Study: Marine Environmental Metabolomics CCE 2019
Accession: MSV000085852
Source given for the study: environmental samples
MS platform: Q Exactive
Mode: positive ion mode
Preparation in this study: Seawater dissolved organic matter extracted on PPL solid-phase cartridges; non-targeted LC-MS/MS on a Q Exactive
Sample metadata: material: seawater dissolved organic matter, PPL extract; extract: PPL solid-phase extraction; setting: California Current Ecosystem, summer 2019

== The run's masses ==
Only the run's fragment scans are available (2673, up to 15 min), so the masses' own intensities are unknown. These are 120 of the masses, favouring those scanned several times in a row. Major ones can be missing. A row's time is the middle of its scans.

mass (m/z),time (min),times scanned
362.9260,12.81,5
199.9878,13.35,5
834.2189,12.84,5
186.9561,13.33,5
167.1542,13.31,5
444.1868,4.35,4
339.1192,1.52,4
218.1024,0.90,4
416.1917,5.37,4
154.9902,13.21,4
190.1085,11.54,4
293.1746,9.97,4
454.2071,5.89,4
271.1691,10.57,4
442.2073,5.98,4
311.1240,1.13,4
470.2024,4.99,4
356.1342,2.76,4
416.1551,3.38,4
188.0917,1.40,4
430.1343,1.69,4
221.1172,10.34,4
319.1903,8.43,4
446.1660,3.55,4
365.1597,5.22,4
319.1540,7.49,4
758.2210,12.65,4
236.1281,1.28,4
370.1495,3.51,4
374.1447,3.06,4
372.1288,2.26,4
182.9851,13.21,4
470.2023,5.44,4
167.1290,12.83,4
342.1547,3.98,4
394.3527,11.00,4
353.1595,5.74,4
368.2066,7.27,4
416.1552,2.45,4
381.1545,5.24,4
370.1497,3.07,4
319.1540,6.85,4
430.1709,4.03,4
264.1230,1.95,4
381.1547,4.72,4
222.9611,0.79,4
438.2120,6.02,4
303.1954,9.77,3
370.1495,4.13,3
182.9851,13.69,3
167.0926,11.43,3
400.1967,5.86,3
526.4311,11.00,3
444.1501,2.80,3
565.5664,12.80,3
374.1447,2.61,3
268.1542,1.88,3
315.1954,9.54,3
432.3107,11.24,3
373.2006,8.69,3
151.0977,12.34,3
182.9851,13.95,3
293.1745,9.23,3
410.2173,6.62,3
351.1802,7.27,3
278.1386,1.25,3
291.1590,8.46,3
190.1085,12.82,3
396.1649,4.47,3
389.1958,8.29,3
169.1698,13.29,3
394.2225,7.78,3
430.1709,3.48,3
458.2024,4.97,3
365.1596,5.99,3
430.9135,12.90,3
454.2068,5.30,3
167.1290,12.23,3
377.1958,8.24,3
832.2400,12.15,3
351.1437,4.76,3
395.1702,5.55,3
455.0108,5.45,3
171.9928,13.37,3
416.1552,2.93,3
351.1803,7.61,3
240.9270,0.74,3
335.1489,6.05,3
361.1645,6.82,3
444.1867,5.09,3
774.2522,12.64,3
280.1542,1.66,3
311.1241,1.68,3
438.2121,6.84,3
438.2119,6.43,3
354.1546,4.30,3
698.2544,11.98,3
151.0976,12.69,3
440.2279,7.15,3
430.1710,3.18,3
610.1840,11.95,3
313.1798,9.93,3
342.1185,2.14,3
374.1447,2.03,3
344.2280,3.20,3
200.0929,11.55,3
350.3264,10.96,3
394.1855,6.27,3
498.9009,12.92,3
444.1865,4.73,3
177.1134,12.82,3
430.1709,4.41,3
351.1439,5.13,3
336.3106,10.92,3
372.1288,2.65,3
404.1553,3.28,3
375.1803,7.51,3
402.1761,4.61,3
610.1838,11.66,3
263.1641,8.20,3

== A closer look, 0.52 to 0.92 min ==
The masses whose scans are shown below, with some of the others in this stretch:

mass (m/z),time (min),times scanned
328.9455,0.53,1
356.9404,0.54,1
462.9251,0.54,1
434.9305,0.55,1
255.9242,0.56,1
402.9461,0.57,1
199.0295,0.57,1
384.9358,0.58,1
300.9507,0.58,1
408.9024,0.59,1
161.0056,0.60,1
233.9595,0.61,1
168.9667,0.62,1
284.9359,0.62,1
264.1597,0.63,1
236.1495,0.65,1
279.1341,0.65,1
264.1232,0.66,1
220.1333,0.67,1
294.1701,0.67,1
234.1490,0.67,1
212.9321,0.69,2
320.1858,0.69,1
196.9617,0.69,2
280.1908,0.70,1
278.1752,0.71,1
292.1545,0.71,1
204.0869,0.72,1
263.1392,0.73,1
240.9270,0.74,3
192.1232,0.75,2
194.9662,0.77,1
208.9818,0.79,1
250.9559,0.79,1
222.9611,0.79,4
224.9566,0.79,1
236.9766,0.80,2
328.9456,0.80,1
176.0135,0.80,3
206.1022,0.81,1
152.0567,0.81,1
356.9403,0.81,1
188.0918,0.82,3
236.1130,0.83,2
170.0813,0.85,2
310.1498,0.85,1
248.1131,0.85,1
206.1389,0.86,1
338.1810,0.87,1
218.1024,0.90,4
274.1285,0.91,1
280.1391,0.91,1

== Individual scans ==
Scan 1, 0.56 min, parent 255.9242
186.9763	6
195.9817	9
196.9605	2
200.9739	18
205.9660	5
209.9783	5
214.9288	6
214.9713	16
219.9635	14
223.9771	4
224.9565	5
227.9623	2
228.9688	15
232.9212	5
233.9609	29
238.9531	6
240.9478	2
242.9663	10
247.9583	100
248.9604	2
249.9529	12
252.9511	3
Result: Reads as inorganic or metal-containing ion. Estimated probability 0.80.

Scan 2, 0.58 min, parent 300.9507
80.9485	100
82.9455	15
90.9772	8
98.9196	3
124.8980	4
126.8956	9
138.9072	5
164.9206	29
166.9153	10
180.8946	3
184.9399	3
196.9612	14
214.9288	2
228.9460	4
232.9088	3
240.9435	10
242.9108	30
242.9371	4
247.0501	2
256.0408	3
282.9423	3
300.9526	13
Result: Reads as inorganic or metal-containing ion. Estimated probability 0.65.

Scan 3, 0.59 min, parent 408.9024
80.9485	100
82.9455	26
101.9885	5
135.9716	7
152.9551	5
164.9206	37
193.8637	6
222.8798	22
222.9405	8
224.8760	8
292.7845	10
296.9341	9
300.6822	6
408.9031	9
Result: Reads as inorganic or metal-containing ion. Estimated probability 0.65.

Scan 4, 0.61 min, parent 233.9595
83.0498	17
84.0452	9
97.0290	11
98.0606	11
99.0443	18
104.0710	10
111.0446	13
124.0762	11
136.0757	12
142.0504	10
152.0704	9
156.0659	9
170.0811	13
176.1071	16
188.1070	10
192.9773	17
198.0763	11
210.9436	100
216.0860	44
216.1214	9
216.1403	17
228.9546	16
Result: Formula: undetermined. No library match.

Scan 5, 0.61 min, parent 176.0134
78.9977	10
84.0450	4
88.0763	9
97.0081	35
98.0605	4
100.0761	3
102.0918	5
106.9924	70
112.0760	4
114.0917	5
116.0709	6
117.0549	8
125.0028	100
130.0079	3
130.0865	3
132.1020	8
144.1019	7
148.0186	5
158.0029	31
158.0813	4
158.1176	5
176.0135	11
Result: Mass differences fit H2O to 158.0029. Formula: undetermined. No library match.

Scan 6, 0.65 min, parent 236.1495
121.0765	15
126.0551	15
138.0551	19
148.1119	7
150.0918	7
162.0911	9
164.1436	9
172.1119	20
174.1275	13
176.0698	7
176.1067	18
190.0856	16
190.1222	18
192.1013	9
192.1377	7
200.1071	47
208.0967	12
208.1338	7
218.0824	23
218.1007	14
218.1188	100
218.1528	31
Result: Small ions: 121.0765 C7H9N2+. Formula: undetermined. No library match.

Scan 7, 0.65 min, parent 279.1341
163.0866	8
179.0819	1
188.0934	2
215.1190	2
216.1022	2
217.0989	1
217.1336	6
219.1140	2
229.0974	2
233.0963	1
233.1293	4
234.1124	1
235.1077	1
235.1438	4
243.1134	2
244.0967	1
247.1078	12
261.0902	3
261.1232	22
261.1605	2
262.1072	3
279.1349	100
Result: Composition C14H19N2O4+; not identified further. Estimated probability 0.99.
Fragment ions: 163.0866 C9H11N2O+; 179.0819 C9H11N2O2+; 215.1190 C13H15N2O+ loss of CH2O2 + H2O; 216.1022 C13H14NO2+ loss of CH5NO2; 217.0989 C12H13N2O2+ loss of C2H6O2; 217.1336 C13H17N2O+ loss of CH2O3; 219.1140 C12H15N2O2+ loss of C2H4O2; 229.0974 C13H13N2O2+; 233.1293 C13H17N2O2+ loss of CH2O2; 234.1124 C13H16NO3+ loss of CH3NO; 235.1077 C12H15N2O3+ loss of C2H4O; 243.1134 C14H15N2O2+ loss of 2 H2O; 244.0967 C14H14NO3+ loss of H2O + NH3; 247.1078 C13H15N2O3+ loss of CH4O; 279.1349 C14H19N2O4+ (precursor)

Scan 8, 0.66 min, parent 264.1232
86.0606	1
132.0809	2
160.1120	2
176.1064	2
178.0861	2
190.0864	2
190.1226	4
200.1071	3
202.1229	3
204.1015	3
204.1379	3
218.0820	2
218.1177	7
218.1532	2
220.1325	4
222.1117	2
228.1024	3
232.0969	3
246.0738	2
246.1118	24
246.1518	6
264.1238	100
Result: Composition C14H18NO4+; not identified further. This scan alone may not settle the call.

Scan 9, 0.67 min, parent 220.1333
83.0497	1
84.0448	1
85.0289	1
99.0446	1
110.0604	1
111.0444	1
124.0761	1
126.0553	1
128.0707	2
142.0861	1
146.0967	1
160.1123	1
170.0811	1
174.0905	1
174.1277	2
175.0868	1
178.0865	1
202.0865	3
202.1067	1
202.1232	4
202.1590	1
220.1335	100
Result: Likely formula C13H17NO2 ([M+H]+, ion C13H18NO2+). Estimated probability 0.76.
Fragment ions: 83.0497 C5H7O+; 84.0448 C4H6NO+; 85.0289 C4H5O2+; 99.0446 C5H7O2+; 110.0604 C6H8NO+; 111.0444 C6H7O2+; 124.0761 C7H10NO+ loss of C6H8O; 126.0553 C6H8NO2+ loss of C7H10; 128.0707 C6H10NO2+ loss of C7H8; 142.0861 C7H12NO2+ loss of C6H6; 146.0967 C10H12N+ loss of C3H6O2; 160.1123 C11H14N+ loss of C2H4O2; 174.1277 C12H16N+ loss of CH2O2; 178.0865 C10H12NO2+ loss of C3H6; 202.1232 C13H16NO+ loss of H2O; 220.1335 C13H18NO2+ (precursor)

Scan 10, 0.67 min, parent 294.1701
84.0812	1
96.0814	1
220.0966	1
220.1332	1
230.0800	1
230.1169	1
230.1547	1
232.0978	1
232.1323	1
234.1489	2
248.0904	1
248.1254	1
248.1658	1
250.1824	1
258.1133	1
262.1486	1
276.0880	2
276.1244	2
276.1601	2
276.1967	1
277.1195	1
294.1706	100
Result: Tentative composition C16H24NO4+. Estimated probability 0.66.
Fragment ions: 84.0812 C5H10N+; 96.0814 C6H10N+; 220.0966 C12H14NO3+ loss of C4H10O; 220.1332 C13H18NO2+ loss of C3H6O2; 230.1547 C15H20NO+ loss of CH2O2 + H2O; 232.0978 C13H14NO3+; 234.1489 C14H20NO2+ loss of C2H4O2; 248.1658 C15H22NO2+ loss of CH2O2; 276.1601 C16H22NO3+ loss of H2O; 294.1706 C16H24NO4+ (precursor)

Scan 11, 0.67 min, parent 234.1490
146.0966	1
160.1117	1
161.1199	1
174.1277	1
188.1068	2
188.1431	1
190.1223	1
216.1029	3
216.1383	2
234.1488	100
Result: Composition C14H20NO2+; not identified further. Estimated probability 0.93.
Fragment ions: 146.0966 C10H12N+ loss of C4H8O2; 160.1117 C11H14N+ loss of C3H6O2; 161.1199 C11H15N+•; 174.1277 C12H16N+ loss of C2H4O2; 188.1068 C12H14NO+ loss of C2H6O; 188.1431 C13H18N+ loss of CH2O2; 190.1223 C12H16NO+ loss of C2H4O; 216.1383 C14H18NO+ loss of H2O; 234.1488 C14H20NO2+ (precursor)

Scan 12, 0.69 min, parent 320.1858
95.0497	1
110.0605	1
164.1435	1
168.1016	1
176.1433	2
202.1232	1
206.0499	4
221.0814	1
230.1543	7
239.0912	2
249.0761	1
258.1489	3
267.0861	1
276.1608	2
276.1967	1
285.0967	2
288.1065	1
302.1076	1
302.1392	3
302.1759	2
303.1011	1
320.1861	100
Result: Tentative composition C18H26NO4+. Estimated probability 0.85.
Fragment ions: 95.0497 C6H7O+; 110.0605 C6H8NO+; 164.1435 C11H18N+; 168.1016 C9H14NO2+; 176.1433 C12H18N+; 202.1232 C13H16NO+; 221.0814 C12H13O4+ loss of C6H13N; 230.1543 C15H20NO+ loss of C3H6O3; 258.1489 C16H20NO2+ loss of C2H6O2; 276.1608 C16H22NO3+ loss of C2H4O; 276.1967 C17H26NO2+ loss of CO2; 302.1759 C18H24NO3+ loss of H2O; 320.1861 C18H26NO4+ (precursor)

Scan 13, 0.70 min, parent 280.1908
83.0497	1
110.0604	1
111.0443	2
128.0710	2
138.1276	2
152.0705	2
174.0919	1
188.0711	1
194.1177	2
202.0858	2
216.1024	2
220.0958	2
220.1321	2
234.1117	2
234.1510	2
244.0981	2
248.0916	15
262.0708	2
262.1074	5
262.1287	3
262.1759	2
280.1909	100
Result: Composition C16H26NO3+; not identified further. This ion alone may not settle the call.

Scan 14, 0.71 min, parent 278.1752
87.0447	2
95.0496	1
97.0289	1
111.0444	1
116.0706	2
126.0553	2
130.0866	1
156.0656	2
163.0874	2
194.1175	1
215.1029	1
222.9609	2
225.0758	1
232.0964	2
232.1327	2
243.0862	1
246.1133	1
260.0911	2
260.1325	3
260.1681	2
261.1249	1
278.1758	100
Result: Tentative composition C16H24NO3+. Estimated probability 0.86.
Fragment ions: 87.0447 C4H7O2+; 95.0496 C6H7O+; 97.0289 C5H5O2+; 111.0444 C6H7O2+; 116.0706 C5H10NO2+; 126.0553 C6H8NO2+; 130.0866 C6H12NO2+; 156.0656 C7H10NO3+; 194.1175 C11H16NO2+ loss of C5H8O; 278.1758 C16H24NO3+ (precursor)

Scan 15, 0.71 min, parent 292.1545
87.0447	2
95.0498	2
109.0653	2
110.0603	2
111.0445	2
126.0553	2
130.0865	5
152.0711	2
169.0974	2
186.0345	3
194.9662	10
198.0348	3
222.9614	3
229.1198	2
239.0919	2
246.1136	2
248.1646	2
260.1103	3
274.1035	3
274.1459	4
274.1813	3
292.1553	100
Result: Tentative composition C16H22NO4+. Estimated probability 0.66.
Fragment ions: 87.0447 C4H7O2+; 95.0498 C6H7O+; 109.0653 C7H9O+; 110.0603 C6H8NO+; 111.0445 C6H7O2+; 126.0553 C6H8NO2+; 130.0865 C6H12NO2+; 152.0711 C8H10NO2+; 246.1136 C14H16NO3+ loss of C2H6O; 248.1646 C15H22NO2+ loss of CO2; 292.1553 C16H22NO4+ (precursor)

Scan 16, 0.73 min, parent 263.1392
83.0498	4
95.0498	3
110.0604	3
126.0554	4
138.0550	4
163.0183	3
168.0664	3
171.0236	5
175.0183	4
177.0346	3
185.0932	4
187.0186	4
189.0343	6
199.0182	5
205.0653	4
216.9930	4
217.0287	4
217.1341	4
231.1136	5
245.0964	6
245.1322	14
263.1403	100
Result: Composition C14H19N2O3+; not identified further. This scan alone may not settle the call.

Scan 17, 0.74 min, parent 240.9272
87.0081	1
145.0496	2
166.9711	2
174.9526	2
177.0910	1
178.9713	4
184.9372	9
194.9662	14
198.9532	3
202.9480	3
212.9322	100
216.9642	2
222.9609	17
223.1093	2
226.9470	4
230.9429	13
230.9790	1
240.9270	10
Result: Reads as inorganic or metal-containing ion. Estimated probability 0.80.

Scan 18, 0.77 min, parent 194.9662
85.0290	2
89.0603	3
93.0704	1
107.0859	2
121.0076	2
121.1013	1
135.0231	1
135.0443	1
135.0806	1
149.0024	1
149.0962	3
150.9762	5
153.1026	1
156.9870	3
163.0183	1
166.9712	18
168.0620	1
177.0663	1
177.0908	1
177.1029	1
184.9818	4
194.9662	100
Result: Mass differences fit CO to 166.9712, CO2 to 150.9762. Formula: undetermined. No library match.

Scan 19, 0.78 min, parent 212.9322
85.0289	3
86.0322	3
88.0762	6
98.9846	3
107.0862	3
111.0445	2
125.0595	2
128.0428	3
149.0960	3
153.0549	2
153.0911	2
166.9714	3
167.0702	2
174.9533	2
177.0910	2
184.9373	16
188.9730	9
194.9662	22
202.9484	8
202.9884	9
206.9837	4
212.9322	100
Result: Reads as inorganic or metal-containing ion. Estimated probability 0.80.

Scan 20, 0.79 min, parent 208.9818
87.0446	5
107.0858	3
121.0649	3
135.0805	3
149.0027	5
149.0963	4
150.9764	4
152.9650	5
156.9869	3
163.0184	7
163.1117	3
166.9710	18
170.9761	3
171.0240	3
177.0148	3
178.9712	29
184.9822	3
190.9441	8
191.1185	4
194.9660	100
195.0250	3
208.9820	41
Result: Reads as inorganic or metal-containing ion. Estimated probability 0.80.

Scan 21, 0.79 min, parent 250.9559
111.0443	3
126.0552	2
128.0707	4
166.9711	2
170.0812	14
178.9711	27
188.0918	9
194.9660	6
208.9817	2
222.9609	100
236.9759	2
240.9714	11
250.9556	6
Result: Reads as inorganic or metal-containing ion. Estimated probability 0.80.

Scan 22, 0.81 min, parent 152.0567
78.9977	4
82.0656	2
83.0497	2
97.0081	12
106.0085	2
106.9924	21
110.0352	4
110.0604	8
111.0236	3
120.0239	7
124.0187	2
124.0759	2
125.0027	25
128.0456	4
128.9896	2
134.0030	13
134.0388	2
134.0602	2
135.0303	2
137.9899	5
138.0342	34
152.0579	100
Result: Composition C5H6N5O+; not identified further. This scan alone may not settle the call. Some main peaks are unassigned, so the spectrum may be mixed.

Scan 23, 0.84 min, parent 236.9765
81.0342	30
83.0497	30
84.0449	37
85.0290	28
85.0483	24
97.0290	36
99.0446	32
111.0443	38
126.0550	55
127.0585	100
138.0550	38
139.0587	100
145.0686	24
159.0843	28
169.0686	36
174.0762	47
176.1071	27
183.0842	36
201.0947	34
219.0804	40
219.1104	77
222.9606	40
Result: Reads as inorganic or metal-containing ion. This scan alone may not settle the call. Estimated probability 0.78.

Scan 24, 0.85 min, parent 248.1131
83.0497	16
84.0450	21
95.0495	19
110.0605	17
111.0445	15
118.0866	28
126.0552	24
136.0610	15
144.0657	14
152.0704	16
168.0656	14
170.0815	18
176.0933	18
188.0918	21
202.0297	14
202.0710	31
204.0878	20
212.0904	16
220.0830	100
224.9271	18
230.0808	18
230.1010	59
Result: Tentative composition C10H18NO6+. Estimated probability 0.81.
Fragment ions: 83.0497 C5H7O+; 84.0450 C4H6NO+; 95.0495 C6H7O+; 110.0605 C6H8NO+; 111.0445 C6H7O2+; 118.0866 C5H12NO2+; 126.0552 C6H8NO2+; 136.0610 C4H10NO4+; 144.0657 C6H10NO3+; 152.0704 C8H10NO2+; 168.0656 C8H10NO3+; 170.0815 C8H12NO3+ loss of C2H6O3; 176.0933 C7H14NO4+ loss of C3H4O2; 188.0918 C8H14NO4+ loss of C2H4O2; 202.0710 C8H12NO5+ loss of C2H6O; 204.0878 C8H14NO5+ loss of C2H4O; 220.0830 C8H14NO6+ loss of C2H4

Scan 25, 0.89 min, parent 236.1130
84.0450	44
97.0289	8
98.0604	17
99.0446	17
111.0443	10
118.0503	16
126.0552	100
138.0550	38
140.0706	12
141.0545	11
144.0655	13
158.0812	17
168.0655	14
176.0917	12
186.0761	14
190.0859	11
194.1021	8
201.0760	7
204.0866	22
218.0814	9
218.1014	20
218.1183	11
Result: Likely Methyl 2-acetamido-2-deoxy-glucopyranoside, COC1OC(CO)C(O)C(O)C1NC(C)=O or a close isomer (C9H17NO6, [M+H]+). Estimated probability 0.74. Likely class: Organooxygen compounds.
Fragment ions: 84.0450 C4H6NO+; 97.0289 C5H5O2+; 98.0604 C5H8NO+; 99.0446 C5H7O2+; 111.0443 C6H7O2+; 118.0503 C4H8NO3+; 126.0552 C6H8NO2+; 138.0550 C7H8NO2+; 140.0706 C7H10NO2+; 141.0545 C7H9O3+; 144.0655 C6H10NO3+ loss of C3H8O3; 158.0812 C7H12NO3+ loss of C2H6O3; 168.0655 C8H10NO3+; 176.0917 C7H14NO4+ loss of C2H4O2; 186.0761 C8H12NO4+; 194.1021 C7H16NO5+ loss of C2H2O; 201.0760 C9H13O5+ loss of H2O + NH3; 204.0866 C8H14NO5+ loss of CH4O

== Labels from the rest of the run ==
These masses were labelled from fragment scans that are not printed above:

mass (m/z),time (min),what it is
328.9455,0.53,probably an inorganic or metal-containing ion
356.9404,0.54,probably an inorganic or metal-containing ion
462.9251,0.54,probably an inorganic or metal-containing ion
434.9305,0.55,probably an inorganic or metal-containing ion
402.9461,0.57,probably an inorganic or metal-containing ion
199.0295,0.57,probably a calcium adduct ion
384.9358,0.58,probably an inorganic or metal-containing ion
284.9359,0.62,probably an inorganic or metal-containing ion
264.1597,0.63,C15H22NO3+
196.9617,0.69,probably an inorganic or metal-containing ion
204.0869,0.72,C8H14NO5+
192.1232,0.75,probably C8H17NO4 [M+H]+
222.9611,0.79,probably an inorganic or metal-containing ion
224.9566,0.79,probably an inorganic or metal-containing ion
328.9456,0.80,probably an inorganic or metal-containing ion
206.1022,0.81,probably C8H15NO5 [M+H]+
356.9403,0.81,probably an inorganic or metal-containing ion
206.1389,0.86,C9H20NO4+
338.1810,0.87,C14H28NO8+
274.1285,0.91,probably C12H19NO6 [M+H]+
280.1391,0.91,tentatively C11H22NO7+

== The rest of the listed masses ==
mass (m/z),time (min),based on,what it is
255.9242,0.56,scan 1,probably an inorganic or metal-containing ion
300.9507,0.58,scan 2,probably an inorganic or metal-containing ion
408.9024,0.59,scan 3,probably an inorganic or metal-containing ion
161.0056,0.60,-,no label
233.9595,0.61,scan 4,no label
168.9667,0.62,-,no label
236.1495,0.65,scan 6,no label
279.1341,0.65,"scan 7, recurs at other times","C14H19N2O4+ (perhaps background, or a peak's tail)"
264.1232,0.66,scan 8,probably C14H18NO4+
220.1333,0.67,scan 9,probably C13H17NO2 [M+H]+
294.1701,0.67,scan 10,tentatively C16H24NO4+
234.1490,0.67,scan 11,C14H20NO2+
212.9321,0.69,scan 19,probably an inorganic or metal-containing ion
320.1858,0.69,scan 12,tentatively C18H26NO4+
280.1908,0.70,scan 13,probably C16H26NO3+
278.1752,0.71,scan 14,tentatively C16H24NO3+
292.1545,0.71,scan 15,tentatively C16H22NO4+
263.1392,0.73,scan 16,probably C14H19N2O3+
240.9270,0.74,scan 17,probably an inorganic or metal-containing ion
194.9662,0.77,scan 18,no label
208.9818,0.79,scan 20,probably an inorganic or metal-containing ion
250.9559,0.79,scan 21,probably an inorganic or metal-containing ion
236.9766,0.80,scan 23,probably an inorganic or metal-containing ion
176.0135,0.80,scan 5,no label
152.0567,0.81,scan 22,probably C5H6N5O+ (the spectrum may be mixed)
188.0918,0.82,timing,probably [M+H-H2O]+ of the molecule that gives 206.1022 (C8H15NO5)
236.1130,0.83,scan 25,"likely Methyl 2-acetamido-2-deoxy-glucopyranoside or an isomer, C9H17NO6 [M+H]+"
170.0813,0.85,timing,probably [M+H-2H2O]+ of the molecule that gives 206.1022 (C8H15NO5)
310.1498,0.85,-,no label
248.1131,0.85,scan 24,tentatively C10H18NO6+
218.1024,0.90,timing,probably [M+H-H2O]+ of the molecule that gives 236.1130 (likely Methyl 2-acetamido-2-deoxy-glucopyranoside or an isomer)

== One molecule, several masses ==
- At 0.81 min, 3 masses probably come from one molecule, C8H15NO5: 206.1022 [M+H]+, 188.0918 [M+H-H2O]+ and 170.0813 [M+H-2H2O]+.
- At 0.83 min, 2 masses probably come from one molecule, likely Methyl 2-acetamido-2-deoxy-glucopyranoside or an isomer (C9H17NO6): 236.1130 [M+H]+ and 218.1024 [M+H-H2O]+.